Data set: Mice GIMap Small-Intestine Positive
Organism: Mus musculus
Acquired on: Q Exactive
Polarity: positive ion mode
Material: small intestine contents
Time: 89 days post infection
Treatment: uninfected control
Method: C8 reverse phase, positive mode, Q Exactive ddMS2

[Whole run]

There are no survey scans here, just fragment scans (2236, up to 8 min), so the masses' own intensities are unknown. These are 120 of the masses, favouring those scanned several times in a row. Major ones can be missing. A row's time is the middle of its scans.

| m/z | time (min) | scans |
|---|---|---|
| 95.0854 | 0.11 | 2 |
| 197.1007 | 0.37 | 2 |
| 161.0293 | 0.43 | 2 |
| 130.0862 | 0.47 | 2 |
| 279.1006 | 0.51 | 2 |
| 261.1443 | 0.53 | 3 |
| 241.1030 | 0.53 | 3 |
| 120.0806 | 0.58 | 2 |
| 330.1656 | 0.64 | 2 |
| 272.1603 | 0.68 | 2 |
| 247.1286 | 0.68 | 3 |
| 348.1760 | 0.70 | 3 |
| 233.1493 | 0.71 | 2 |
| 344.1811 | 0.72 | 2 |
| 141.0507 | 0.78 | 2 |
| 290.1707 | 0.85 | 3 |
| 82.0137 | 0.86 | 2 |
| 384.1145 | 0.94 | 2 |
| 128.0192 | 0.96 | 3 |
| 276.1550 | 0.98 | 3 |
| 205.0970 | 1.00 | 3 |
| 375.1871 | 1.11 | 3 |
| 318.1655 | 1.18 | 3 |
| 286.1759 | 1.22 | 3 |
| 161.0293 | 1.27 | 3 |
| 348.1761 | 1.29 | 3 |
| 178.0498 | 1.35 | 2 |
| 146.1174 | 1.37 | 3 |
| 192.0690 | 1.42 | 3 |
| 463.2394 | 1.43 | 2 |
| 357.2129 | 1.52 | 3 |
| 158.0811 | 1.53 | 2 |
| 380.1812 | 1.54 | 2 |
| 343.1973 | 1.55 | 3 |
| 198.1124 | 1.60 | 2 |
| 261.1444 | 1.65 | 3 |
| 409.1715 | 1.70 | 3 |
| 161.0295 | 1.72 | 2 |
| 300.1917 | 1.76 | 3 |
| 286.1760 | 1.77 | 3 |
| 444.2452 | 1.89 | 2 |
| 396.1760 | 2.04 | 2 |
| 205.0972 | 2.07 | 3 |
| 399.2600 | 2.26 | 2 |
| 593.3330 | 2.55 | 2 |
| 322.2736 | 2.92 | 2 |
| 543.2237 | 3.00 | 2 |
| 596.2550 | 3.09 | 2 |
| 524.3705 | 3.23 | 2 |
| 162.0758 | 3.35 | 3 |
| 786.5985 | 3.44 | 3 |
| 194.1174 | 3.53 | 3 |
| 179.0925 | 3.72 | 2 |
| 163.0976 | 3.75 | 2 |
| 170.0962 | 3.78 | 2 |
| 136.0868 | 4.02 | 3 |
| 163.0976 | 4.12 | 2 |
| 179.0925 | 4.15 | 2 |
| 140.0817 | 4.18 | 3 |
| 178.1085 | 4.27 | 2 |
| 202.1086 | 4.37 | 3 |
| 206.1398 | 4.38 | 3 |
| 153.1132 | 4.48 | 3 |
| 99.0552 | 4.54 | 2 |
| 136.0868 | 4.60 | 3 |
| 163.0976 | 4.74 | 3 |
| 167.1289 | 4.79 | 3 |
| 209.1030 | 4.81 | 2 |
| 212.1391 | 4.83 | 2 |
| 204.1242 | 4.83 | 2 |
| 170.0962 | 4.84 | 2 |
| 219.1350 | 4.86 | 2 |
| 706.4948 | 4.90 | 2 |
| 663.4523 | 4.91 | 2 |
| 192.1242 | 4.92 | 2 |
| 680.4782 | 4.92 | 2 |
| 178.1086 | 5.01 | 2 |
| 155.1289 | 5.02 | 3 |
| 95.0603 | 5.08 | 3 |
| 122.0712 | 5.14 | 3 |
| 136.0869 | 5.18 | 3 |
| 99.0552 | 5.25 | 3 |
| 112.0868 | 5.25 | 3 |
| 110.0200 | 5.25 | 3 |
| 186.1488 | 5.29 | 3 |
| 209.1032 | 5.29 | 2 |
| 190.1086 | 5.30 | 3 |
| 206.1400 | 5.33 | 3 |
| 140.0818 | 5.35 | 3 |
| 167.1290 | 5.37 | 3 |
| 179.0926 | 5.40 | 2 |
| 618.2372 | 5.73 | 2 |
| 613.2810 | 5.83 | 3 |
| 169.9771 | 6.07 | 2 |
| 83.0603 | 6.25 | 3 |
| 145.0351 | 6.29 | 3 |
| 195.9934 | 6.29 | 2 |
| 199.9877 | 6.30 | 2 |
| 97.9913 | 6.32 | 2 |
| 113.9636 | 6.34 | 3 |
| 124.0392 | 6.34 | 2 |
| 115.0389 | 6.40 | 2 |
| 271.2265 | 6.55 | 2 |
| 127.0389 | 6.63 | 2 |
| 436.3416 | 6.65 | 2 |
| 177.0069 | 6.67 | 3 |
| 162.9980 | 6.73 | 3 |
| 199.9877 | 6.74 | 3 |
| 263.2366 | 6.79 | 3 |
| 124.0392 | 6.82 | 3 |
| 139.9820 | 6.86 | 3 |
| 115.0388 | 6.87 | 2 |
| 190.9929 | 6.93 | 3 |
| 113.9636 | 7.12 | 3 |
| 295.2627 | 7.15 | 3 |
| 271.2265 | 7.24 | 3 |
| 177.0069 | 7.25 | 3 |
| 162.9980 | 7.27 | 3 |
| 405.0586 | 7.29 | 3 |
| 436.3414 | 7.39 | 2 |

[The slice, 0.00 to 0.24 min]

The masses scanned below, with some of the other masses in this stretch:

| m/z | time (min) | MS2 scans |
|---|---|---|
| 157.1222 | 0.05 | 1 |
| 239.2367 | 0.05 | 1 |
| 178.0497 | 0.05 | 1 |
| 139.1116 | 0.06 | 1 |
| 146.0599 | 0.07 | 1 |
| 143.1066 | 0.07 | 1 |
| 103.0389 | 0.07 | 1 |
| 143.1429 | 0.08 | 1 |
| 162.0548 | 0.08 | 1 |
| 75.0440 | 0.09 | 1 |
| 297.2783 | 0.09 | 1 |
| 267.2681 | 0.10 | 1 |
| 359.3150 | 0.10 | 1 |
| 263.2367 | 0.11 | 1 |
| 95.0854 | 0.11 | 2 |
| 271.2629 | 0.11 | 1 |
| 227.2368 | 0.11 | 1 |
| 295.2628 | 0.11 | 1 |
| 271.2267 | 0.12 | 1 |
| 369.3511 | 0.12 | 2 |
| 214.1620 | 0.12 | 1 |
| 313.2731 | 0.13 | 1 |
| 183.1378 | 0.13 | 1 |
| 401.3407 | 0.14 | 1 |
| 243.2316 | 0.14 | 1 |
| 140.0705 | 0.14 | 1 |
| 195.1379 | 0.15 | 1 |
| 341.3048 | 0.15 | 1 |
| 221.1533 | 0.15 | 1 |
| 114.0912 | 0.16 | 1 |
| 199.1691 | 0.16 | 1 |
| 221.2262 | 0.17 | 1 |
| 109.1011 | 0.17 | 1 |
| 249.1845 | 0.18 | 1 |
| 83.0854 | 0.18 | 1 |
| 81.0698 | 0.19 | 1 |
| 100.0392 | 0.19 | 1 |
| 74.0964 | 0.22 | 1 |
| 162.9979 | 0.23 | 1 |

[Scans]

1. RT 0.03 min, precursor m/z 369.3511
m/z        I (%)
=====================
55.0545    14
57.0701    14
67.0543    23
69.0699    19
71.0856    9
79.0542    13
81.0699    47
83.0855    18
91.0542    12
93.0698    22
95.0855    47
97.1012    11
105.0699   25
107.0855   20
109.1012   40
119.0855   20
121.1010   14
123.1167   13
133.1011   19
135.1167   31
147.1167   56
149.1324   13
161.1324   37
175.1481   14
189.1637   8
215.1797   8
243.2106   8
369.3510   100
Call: The ion is C27H45+.
Peak formulas, by exact mass:
- 55.0545: C4H7+
- 57.0701: C4H9+
- 67.0543: C5H7+
- 69.0699: C5H9+
- 71.0856: C5H11+
- 79.0542: C6H7+
- 81.0699: C6H9+
- 83.0855: C6H11+
- 91.0542: C7H7+
- 93.0698: C7H9+
- 95.0855: C7H11+
- 97.1012: C7H13+
- 105.0699: C8H9+
- 107.0855: C8H11+
- 109.1012: C8H13+
- 119.0855: C9H11+
- 121.1010: C9H13+
- 123.1167: C9H15+
- 133.1011: C10H13+
- 135.1167: C10H15+
- 147.1167: C11H15+
- 149.1324: C11H17+
- 161.1324: C12H17+
- 175.1481: C13H19+
- 189.1637: C14H21+
- 215.1797: C16H23+
- 243.2106: C18H27+
- 369.3510: C27H45+ precursor

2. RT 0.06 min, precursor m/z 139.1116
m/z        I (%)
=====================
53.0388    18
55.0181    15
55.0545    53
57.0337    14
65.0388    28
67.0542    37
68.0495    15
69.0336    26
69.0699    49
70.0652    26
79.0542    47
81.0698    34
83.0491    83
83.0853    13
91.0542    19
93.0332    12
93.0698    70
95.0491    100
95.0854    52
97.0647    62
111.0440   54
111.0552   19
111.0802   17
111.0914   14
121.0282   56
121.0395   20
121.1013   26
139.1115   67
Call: Precursor ion composition C9H15O+; no structure assigned.
Peak formulas, by exact mass:
- 53.0388: C4H5+ (loss of C5H10O)
- 55.0181: C3H3O+ (loss of C6H12)
- 55.0545: C4H7+ (loss of C5H8O)
- 57.0337: C3H5O+ (loss of C6H10)
- 65.0388: C5H5+ (loss of C4H10O)
- 67.0542: C5H7+ (loss of C4H8O)
- 69.0336: C4H5O+ (loss of C5H10)
- 69.0699: C5H9+ (loss of C4H6O)
- 79.0542: C6H7+ (loss of C3H8O)
- 81.0698: C6H9+ (loss of C3H6O)
- 83.0491: C5H7O+ (loss of C4H8)
- 83.0853: C6H11+ (loss of C3H4O)
- 91.0542: C7H7+
- 93.0698: C7H9+ (loss of C2H6O)
- 95.0491: C6H7O+ (loss of C3H8)
- 95.0854: C7H11+ (loss of C2H4O)
- 97.0647: C6H9O+ (loss of C3H6)
- 111.0802: C7H11O+ (loss of C2H4)
- 121.1013: C9H13+ (loss of H2O)
- 139.1115: C9H15O+ precursor

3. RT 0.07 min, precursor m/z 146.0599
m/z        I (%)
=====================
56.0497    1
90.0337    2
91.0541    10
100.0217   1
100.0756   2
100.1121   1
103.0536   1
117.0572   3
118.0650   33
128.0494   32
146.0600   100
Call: The ion is C9H8NO+.
Peak formulas, by exact mass:
- 90.0337: C6H4N+ (loss of C3H4O)
- 91.0541: C7H7+ (loss of C2HNO)
- 118.0650: C8H8N+ (loss of CO)
- 128.0494: C9H6N+ (loss of H2O)
- 146.0600: C9H8NO+ precursor

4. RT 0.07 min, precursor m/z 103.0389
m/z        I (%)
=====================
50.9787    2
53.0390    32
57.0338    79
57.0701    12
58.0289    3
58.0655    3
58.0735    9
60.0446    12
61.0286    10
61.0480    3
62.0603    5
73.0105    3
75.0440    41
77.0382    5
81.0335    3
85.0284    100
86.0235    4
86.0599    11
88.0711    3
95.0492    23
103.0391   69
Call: C4H7O3+; most likely C4H6O3 as [M+H]+. No structure assigned.
Structure candidates for C4H6O3 [M+H]+, most likely first:
- 2-Oxobutyric acid, CCC(=O)C(=O)O (12%)
- 3-hydroxy-2-methoxyprop-2-enal, COC(C=O)=CO (10%)
- Methyl pyruvate, COC(=O)C(C)=O (5%)
- Acetoacetic acid, CC(=O)CC(=O)O (4%)
- not listed (69%)
Peak formulas, by exact mass:
- 57.0338: C3H5O+ (loss of CH2O2)
- 61.0286: C2H5O2+ (loss of C2H2O)
- 75.0440: C3H7O2+ (loss of CO)
- 85.0284: C4H5O2+ (loss of H2O)
- 103.0391: C4H7O3+ precursor

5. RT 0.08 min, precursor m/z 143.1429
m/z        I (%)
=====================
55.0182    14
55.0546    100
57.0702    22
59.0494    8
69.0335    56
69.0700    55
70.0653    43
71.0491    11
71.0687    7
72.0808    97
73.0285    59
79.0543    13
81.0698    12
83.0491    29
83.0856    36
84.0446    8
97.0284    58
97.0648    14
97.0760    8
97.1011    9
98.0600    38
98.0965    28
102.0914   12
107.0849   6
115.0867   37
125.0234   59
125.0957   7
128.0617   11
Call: Low-mass fragments fit 98.0965 C6H12N+, 97.1011 C7H13+, 83.0856 C6H11+, 72.0808 C4H10N+, 71.0491 C4H7O+, 70.0653 C4H8N+, 69.0700 C5H9+, 59.0494 C3H7O+, 57.0702 C4H9+, 55.0546 C4H7+. Often a marker: 70.0653 (proline immonium); isomers are possible.

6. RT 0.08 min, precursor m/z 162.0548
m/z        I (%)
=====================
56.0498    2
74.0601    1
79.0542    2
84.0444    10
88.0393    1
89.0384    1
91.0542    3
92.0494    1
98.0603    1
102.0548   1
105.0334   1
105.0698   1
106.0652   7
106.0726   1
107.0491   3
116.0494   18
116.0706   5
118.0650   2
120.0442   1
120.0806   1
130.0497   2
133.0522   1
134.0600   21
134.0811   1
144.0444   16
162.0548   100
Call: C9H8NO2+; most likely C9H7NO2 as [M+H]+. No structure assigned.
Structure candidates for C9H7NO2 [M+H]+, most likely first:
- 2,8-Quinolinediol, O=c1ccc2cccc(O)c2[nH]1 (7%)
- Quinoline-4,8-diol, Oc1ccnc2c(O)cccc12 (7%)
- 3-hydroxy-1H-quinolin-2-one, O=c1[nH]c2ccccc2cc1O (4%)
- 4,6-Dihydroxyquinoline, O=c1cc[nH]c2ccc(O)cc12 (4%)
- 1,5-isoquinolinediol, O=c1[nH]ccc2c(O)cccc12 (3%)
- not listed (75%)
Peak formulas, by exact mass:
- 79.0542: C6H7+ (loss of C3HNO2)
- 89.0384: C7H5+ (loss of C2H3NO2)
- 91.0542: C7H7+ (loss of C2HNO2)
- 106.0652: C7H8N+ (loss of C2O2)
- 107.0491: C7H7O+ (loss of C2HNO)
- 116.0494: C8H6N+ (loss of CH2O2)
- 118.0650: C8H8N+ (loss of CO2)
- 120.0442: C7H6NO+ (loss of C2H2O)
- 134.0600: C8H8NO+ (loss of CO)
- 144.0444: C9H6NO+ (loss of H2O)
- 162.0548: C9H8NO2+ precursor

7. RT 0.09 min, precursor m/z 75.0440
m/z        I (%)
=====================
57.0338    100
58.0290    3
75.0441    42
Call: C3H7O2+; most likely C3H6O2 as [M+H]+. No structure assigned.
Structure candidates, most likely first:
- propionate, CCC(=O)O as [M+H]+ (12%)
- Reuterin, O=CCCO as [M+H]+ (12%)
- Hydroxyacetone, CC(=O)CO as [M+H]+ (11%)
- Glycerol, OCC(O)CO as [M+H-H2O]+ (5%)
- not listed (60%)
Peak formulas, by exact mass:
- 57.0338: C3H5O+ (loss of H2O)
- 75.0441: C3H7O2+ precursor

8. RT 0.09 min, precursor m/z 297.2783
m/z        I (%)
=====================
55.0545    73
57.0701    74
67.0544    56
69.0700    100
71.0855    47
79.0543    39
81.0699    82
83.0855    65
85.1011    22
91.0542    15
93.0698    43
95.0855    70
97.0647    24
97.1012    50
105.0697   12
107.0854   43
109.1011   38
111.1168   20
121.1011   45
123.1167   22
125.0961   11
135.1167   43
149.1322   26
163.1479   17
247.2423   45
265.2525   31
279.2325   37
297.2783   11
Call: A weak lead: FA 18:1 methyl ester, C19H36O2, [M+H]+.
Peak formulas, by exact mass:
- 55.0545: C4H7+
- 57.0701: C4H9+
- 67.0544: C5H7+
- 69.0700: C5H9+
- 71.0855: C5H11+
- 79.0543: C6H7+
- 81.0699: C6H9+
- 83.0855: C6H11+
- 85.1011: C6H13+
- 91.0542: C7H7+
- 93.0698: C7H9+
- 95.0855: C7H11+
- 97.0647: C6H9O+
- 97.1012: C7H13+
- 105.0697: C8H9+
- 107.0854: C8H11+
- 109.1011: C8H13+
- 111.1168: C8H15+
- 121.1011: C9H13+
- 123.1167: C9H15+
- 125.0961: C8H13O+
- 135.1167: C10H15+
- 149.1322: C11H17+
- 163.1479: C12H19+
- 247.2423: C18H31+
- 265.2525: C18H33O+ (loss of CH4O)
- 297.2783: C19H37O2+ precursor

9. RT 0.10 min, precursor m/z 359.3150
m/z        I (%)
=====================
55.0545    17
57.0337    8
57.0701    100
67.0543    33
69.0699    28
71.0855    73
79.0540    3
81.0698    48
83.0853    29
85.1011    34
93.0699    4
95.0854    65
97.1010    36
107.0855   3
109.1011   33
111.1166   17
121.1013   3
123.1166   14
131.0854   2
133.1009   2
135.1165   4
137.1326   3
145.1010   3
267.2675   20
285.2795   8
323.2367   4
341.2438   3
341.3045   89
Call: C21H43O4+; most likely C21H42O4 as [M+H]+. No structure assigned.
Peak formulas, by exact mass:
- 55.0545: C4H7+
- 57.0337: C3H5O+
- 57.0701: C4H9+
- 67.0543: C5H7+
- 69.0699: C5H9+
- 71.0855: C5H11+
- 81.0698: C6H9+
- 83.0853: C6H11+
- 85.1011: C6H13+
- 95.0854: C7H11+
- 97.1010: C7H13+
- 109.1011: C8H13+
- 111.1166: C8H15+
- 123.1166: C9H15+
- 267.2675: C18H35O+ (loss of C3H8O3)
- 285.2795: C18H37O2+ (loss of C3H6O2)
- 341.3045: C21H41O3+ (loss of H2O)

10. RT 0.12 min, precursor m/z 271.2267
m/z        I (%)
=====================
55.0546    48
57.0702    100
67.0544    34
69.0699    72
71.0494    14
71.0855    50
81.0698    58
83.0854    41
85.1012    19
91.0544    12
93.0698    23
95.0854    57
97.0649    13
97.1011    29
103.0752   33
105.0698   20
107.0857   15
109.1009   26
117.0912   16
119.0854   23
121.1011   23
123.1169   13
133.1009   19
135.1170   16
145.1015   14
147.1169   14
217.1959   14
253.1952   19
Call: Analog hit: MG 12:0 | [M+H-H2O]+ | delta +14.0157 | +CH2. 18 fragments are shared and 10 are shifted. Ion formula C16H31O3+. Reads as one more CH2 (methylated form or homolog). The formula is firmer than the structure.
Peak formulas, by exact mass:
- 55.0546: C4H7+
- 57.0702: C4H9+
- 67.0544: C5H7+
- 69.0699: C5H9+
- 71.0494: C4H7O+
- 71.0855: C5H11+
- 81.0698: C6H9+
- 83.0854: C6H11+
- 85.1012: C6H13+
- 91.0544: C7H7+
- 93.0698: C7H9+
- 95.0854: C7H11+
- 97.0649: C6H9O+
- 97.1011: C7H13+
- 103.0752: C5H11O2+
- 105.0698: C8H9+
- 107.0857: C8H11+
- 109.1009: C8H13+
- 117.0912: C6H13O2+
- 119.0854: C9H11+
- 121.1011: C9H13+
- 123.1169: C9H15+
- 133.1009: C10H13+
- 135.1170: C10H15+
- 145.1015: C11H13+
- 147.1169: C11H15+

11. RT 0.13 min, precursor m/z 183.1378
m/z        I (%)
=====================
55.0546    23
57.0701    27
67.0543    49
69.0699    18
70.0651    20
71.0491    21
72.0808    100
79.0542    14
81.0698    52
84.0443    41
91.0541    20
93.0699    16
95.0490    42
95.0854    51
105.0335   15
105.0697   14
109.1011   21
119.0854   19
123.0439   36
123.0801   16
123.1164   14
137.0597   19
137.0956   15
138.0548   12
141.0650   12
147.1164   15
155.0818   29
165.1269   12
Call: Losses from the precursor: H2O to 165.1269, 2 H2O to 147.1164, C2H6O to 137.0956, C2H4O2 to 123.1164. Low-mass fragments fit 165.1269 C11H17O+, 137.0956 C9H13O+, 123.1164 C9H15+, 123.0801 C8H11O+, 109.1011 C8H13+, 95.0854 C7H11+, 95.0490 C6H7O+, 93.0699 C7H9+, 81.0698 C6H9+, 79.0542 C6H7+, 71.0491 C4H7O+, 69.0699 C5H9+, 67.0543 C5H7+, 57.0701 C4H9+, 55.0546 C4H7+.

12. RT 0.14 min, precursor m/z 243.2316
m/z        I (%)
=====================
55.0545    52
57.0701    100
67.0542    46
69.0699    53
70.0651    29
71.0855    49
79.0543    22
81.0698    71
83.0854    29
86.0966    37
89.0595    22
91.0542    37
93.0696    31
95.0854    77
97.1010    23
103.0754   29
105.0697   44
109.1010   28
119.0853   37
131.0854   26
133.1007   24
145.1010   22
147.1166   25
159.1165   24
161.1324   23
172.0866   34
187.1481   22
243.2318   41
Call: Low-mass fragments fit 103.0754 C5H11O2+, 97.1010 C7H13+, 89.0595 C4H9O2+, 83.0854 C6H11+, 71.0855 C5H11+, 69.0699 C5H9+, 57.0701 C4H9+, 55.0545 C4H7+. Often a marker: 89.0595 (polyethylene glycol unit); isomers are possible.

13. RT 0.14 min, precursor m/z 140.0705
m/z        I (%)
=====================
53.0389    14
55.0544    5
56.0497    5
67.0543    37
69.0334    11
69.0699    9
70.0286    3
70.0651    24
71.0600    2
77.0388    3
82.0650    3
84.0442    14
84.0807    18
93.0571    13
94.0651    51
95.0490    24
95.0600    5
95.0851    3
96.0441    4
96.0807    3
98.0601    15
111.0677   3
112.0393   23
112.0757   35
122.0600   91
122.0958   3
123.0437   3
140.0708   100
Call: The ion is C7H10NO2+.
Peak formulas, by exact mass:
- 53.0389: C4H5+ (loss of C3H5NO2)
- 55.0544: C4H7+ (loss of C3H3NO2)
- 56.0497: C3H6N+ (loss of C4H4O2)
- 67.0543: C5H7+ (loss of C2H3NO2)
- 69.0334: C4H5O+ (loss of C3H5NO)
- 69.0699: C5H9+ (loss of C2HNO2)
- 70.0651: C4H8N+ (loss of C3H2O2)
- 84.0442: C4H6NO+ (loss of C3H4O)
- 84.0807: C5H10N+ (loss of C2O2)
- 93.0571: C6H7N+•
- 94.0651: C6H8N+ (loss of CH2O2)
- 95.0490: C6H7O+ (loss of CH3NO)
- 98.0601: C5H8NO+ (loss of C2H2O)
- 112.0393: C5H6NO2+ (loss of C2H4)
- 112.0757: C6H10NO+ (loss of CO)
- 122.0600: C7H8NO+ (loss of H2O)
- 140.0708: C7H10NO2+ precursor

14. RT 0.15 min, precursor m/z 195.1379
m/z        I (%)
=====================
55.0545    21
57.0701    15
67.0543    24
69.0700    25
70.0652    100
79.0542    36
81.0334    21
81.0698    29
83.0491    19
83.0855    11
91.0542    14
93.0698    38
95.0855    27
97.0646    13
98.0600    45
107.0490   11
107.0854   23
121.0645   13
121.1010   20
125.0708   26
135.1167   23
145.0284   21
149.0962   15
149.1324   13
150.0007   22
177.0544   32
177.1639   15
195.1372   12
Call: Losses from the precursor: CH2O2 to 149.1324, C2H6O to 149.0962, C2H4O2 to 135.1167. Low-mass fragments fit 149.1324 C11H17+, 149.0962 C10H13O+, 135.1167 C10H15+, 125.0708 C6H9N2O+, 121.1010 C9H13+, 121.0645 C8H9O+, 107.0854 C8H11+, 107.0490 C7H7O+, 97.0646 C6H9O+, 95.0855 C7H11+, 93.0698 C7H9+, 91.0542 C7H7+, 83.0855 C6H11+, 83.0491 C5H7O+, 81.0698 C6H9+, 81.0334 C5H5O+, 79.0542 C6H7+, 69.0700 C5H9+, 67.0543 C5H7+, 57.0701 C4H9+, 55.0545 C4H7+.

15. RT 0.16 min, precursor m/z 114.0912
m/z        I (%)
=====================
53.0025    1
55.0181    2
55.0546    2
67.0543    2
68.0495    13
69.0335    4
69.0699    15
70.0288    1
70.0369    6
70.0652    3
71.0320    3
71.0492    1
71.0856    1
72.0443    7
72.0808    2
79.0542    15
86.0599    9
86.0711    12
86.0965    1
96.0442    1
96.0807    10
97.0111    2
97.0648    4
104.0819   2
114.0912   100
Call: The ion is C6H12NO+.
Peak formulas, by exact mass:
- 53.0025: C3HO+
- 55.0181: C3H3O+ (loss of C3H9N)
- 55.0546: C4H7+ (loss of C2H5NO)
- 67.0543: C5H7+ (loss of CH5NO)
- 68.0495: C4H6N+ (loss of C2H6O)
- 69.0335: C4H5O+ (loss of C2H7N)
- 69.0699: C5H9+ (loss of CH3NO)
- 70.0288: C3H4NO+ (loss of C3H8)
- 70.0652: C4H8N+ (loss of C2H4O)
- 71.0492: C4H7O+ (loss of C2H5N)
- 71.0856: C5H11+ (loss of HNCO)
- 72.0443: C3H6NO+ (loss of C3H6)
- 72.0808: C4H10N+ (loss of C2H2O)
- 79.0542: C6H7+ (loss of H2O + NH3)
- 86.0599: C4H8NO+ (loss of C2H4)
- 86.0965: C5H12N+ (loss of CO)
- 96.0807: C6H10N+ (loss of H2O)
- 97.0648: C6H9O+ (loss of NH3)
- 114.0912: C6H12NO+ precursor

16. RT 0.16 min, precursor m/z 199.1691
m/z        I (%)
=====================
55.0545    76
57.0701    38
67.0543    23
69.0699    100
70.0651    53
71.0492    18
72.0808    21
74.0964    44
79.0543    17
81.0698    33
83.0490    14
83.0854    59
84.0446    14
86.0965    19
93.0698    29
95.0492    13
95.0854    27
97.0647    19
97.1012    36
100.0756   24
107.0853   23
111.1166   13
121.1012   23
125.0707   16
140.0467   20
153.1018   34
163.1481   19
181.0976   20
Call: Losses from the precursor: 2 H2O to 163.1481. Low-mass fragments fit 111.1166 C8H15+, 97.1012 C7H13+, 97.0647 C6H9O+, 95.0854 C7H11+, 83.0854 C6H11+, 83.0490 C5H7O+, 81.0698 C6H9+, 71.0492 C4H7O+, 69.0699 C5H9+, 67.0543 C5H7+, 57.0701 C4H9+, 55.0545 C4H7+.

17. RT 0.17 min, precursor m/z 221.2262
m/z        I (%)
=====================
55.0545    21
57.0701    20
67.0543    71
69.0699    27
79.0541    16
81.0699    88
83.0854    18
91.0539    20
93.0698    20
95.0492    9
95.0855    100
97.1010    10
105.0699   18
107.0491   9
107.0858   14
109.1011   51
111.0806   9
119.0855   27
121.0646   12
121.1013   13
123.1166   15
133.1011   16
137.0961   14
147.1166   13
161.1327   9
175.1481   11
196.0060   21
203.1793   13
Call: The ion is C16H29+.
Peak formulas, by exact mass:
- 55.0545: C4H7+
- 57.0701: C4H9+
- 67.0543: C5H7+
- 69.0699: C5H9+
- 79.0541: C6H7+
- 81.0699: C6H9+
- 83.0854: C6H11+
- 93.0698: C7H9+
- 95.0855: C7H11+
- 97.1010: C7H13+
- 107.0858: C8H11+
- 109.1011: C8H13+
- 121.1013: C9H13+
- 123.1166: C9H15+ (loss of C7H14)

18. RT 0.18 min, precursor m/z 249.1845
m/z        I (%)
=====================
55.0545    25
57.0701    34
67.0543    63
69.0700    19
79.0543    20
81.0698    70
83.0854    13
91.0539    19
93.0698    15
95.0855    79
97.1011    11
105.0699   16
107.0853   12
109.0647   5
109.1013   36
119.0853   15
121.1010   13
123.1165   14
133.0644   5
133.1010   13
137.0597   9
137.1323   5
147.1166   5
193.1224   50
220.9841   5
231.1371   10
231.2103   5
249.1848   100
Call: C16H25O2+; most likely C16H24O2 as [M+H]+. No structure assigned.
Structure candidates for C16H24O2 [M+H]+, most likely first:
- 3',5'-Bis(tert-butyl)-4'-hydroxyacetophenone, CC(=O)c1cc(C(C)(C)C)c(O)c(C(C)(C)C)c1 (22%)
- 1-(3,5-ditert-butyl-2-hydroxyphenyl)ethanone, CC(=O)c1cc(C(C)(C)C)cc(C(C)(C)C)c1O (5%)
- not listed (73%)
Peak formulas, by exact mass:
- 55.0545: C4H7+
- 57.0701: C4H9+
- 67.0543: C5H7+
- 69.0700: C5H9+
- 79.0543: C6H7+
- 81.0698: C6H9+
- 83.0854: C6H11+
- 91.0539: C7H7+
- 93.0698: C7H9+
- 95.0855: C7H11+
- 97.1011: C7H13+
- 105.0699: C8H9+
- 107.0853: C8H11+
- 109.0647: C7H9O+
- 109.1013: C8H13+
- 119.0853: C9H11+
- 121.1010: C9H13+
- 123.1165: C9H15+
- 133.0644: C9H9O+
- 133.1010: C10H13+
- 137.0597: C8H9O2+
- 137.1323: C10H17+
- 147.1166: C11H15+
- 193.1224: C12H17O2+ (loss of C4H8)
- 249.1848: C16H25O2+ precursor

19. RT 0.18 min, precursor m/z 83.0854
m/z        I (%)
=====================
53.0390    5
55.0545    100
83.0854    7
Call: The ion is C6H11+.
Peak formulas, by exact mass:
- 53.0390: C4H5+ (loss of C2H6)
- 55.0545: C4H7+ (loss of C2H4)
- 83.0854: C6H11+ precursor

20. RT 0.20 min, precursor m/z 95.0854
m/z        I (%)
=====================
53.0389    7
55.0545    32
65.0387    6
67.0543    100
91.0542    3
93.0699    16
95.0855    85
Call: The ion is C7H11+.
Peak formulas, by exact mass:
- 53.0389: C4H5+ (loss of C3H6)
- 55.0545: C4H7+ (loss of C3H4)
- 65.0387: C5H5+ (loss of C2H6)
- 67.0543: C5H7+ (loss of C2H4)
- 95.0855: C7H11+ precursor

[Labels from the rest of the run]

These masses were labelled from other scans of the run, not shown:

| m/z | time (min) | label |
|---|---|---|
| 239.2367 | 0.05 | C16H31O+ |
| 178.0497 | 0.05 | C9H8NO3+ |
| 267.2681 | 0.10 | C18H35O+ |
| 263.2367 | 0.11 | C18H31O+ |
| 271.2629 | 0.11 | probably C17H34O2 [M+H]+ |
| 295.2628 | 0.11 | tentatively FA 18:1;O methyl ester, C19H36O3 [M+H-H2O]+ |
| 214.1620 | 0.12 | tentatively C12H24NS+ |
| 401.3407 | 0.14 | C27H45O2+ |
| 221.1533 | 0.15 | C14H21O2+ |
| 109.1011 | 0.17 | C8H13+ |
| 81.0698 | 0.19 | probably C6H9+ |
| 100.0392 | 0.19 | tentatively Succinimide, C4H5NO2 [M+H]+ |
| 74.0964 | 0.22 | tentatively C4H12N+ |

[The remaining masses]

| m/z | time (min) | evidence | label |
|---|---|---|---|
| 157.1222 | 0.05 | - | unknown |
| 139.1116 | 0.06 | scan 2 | C9H15O+ |
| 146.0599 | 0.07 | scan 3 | C9H8NO+ |
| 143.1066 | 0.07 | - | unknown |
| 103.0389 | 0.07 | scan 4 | probably C4H6O3 [M+H]+ |
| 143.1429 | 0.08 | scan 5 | unknown |
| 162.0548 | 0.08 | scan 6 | probably C9H7NO2 [M+H]+ |
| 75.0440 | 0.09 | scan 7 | probably C3H6O2 [M+H]+ |
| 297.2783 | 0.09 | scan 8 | tentatively FA 18:1 methyl ester, C19H36O2 [M+H]+ |
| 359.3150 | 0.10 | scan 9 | probably C21H42O4 [M+H]+ |
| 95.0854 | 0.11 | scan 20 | C7H11+ |
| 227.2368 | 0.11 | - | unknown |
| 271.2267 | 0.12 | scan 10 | C16H31O3+ |
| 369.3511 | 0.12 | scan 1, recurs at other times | C27H45+ (perhaps background, or a peak's tail) |
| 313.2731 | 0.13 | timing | probably [M+H]+ of the molecule that gives 295.2628 (tentatively FA 18:1;O methyl ester) |
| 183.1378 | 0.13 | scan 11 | unknown |
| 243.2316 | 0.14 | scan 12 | unknown |
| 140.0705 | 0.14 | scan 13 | C7H10NO2+ |
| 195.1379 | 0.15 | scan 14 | unknown |
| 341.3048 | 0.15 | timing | probably [M+H-H2O]+ of the molecule that gives 359.3150 (C21H42O4) |
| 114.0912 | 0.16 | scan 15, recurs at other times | C6H12NO+ (perhaps background, or a peak's tail) |
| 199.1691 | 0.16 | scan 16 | unknown |
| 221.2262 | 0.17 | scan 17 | C16H29+ |
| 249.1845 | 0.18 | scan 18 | probably C16H24O2 [M+H]+ |
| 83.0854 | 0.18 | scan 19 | C6H11+ |
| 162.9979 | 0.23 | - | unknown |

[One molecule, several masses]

- At 0.10 min, 2 masses probably come from one molecule, C21H42O4: 359.3150 [M+H]+ and 341.3048 [M+H-H2O]+.
- At 0.11 min, 2 masses probably come from one molecule, tentatively FA 18:1;O methyl ester (C19H36O3): 295.2628 [M+H-H2O]+ and 313.2731 [M+H]+.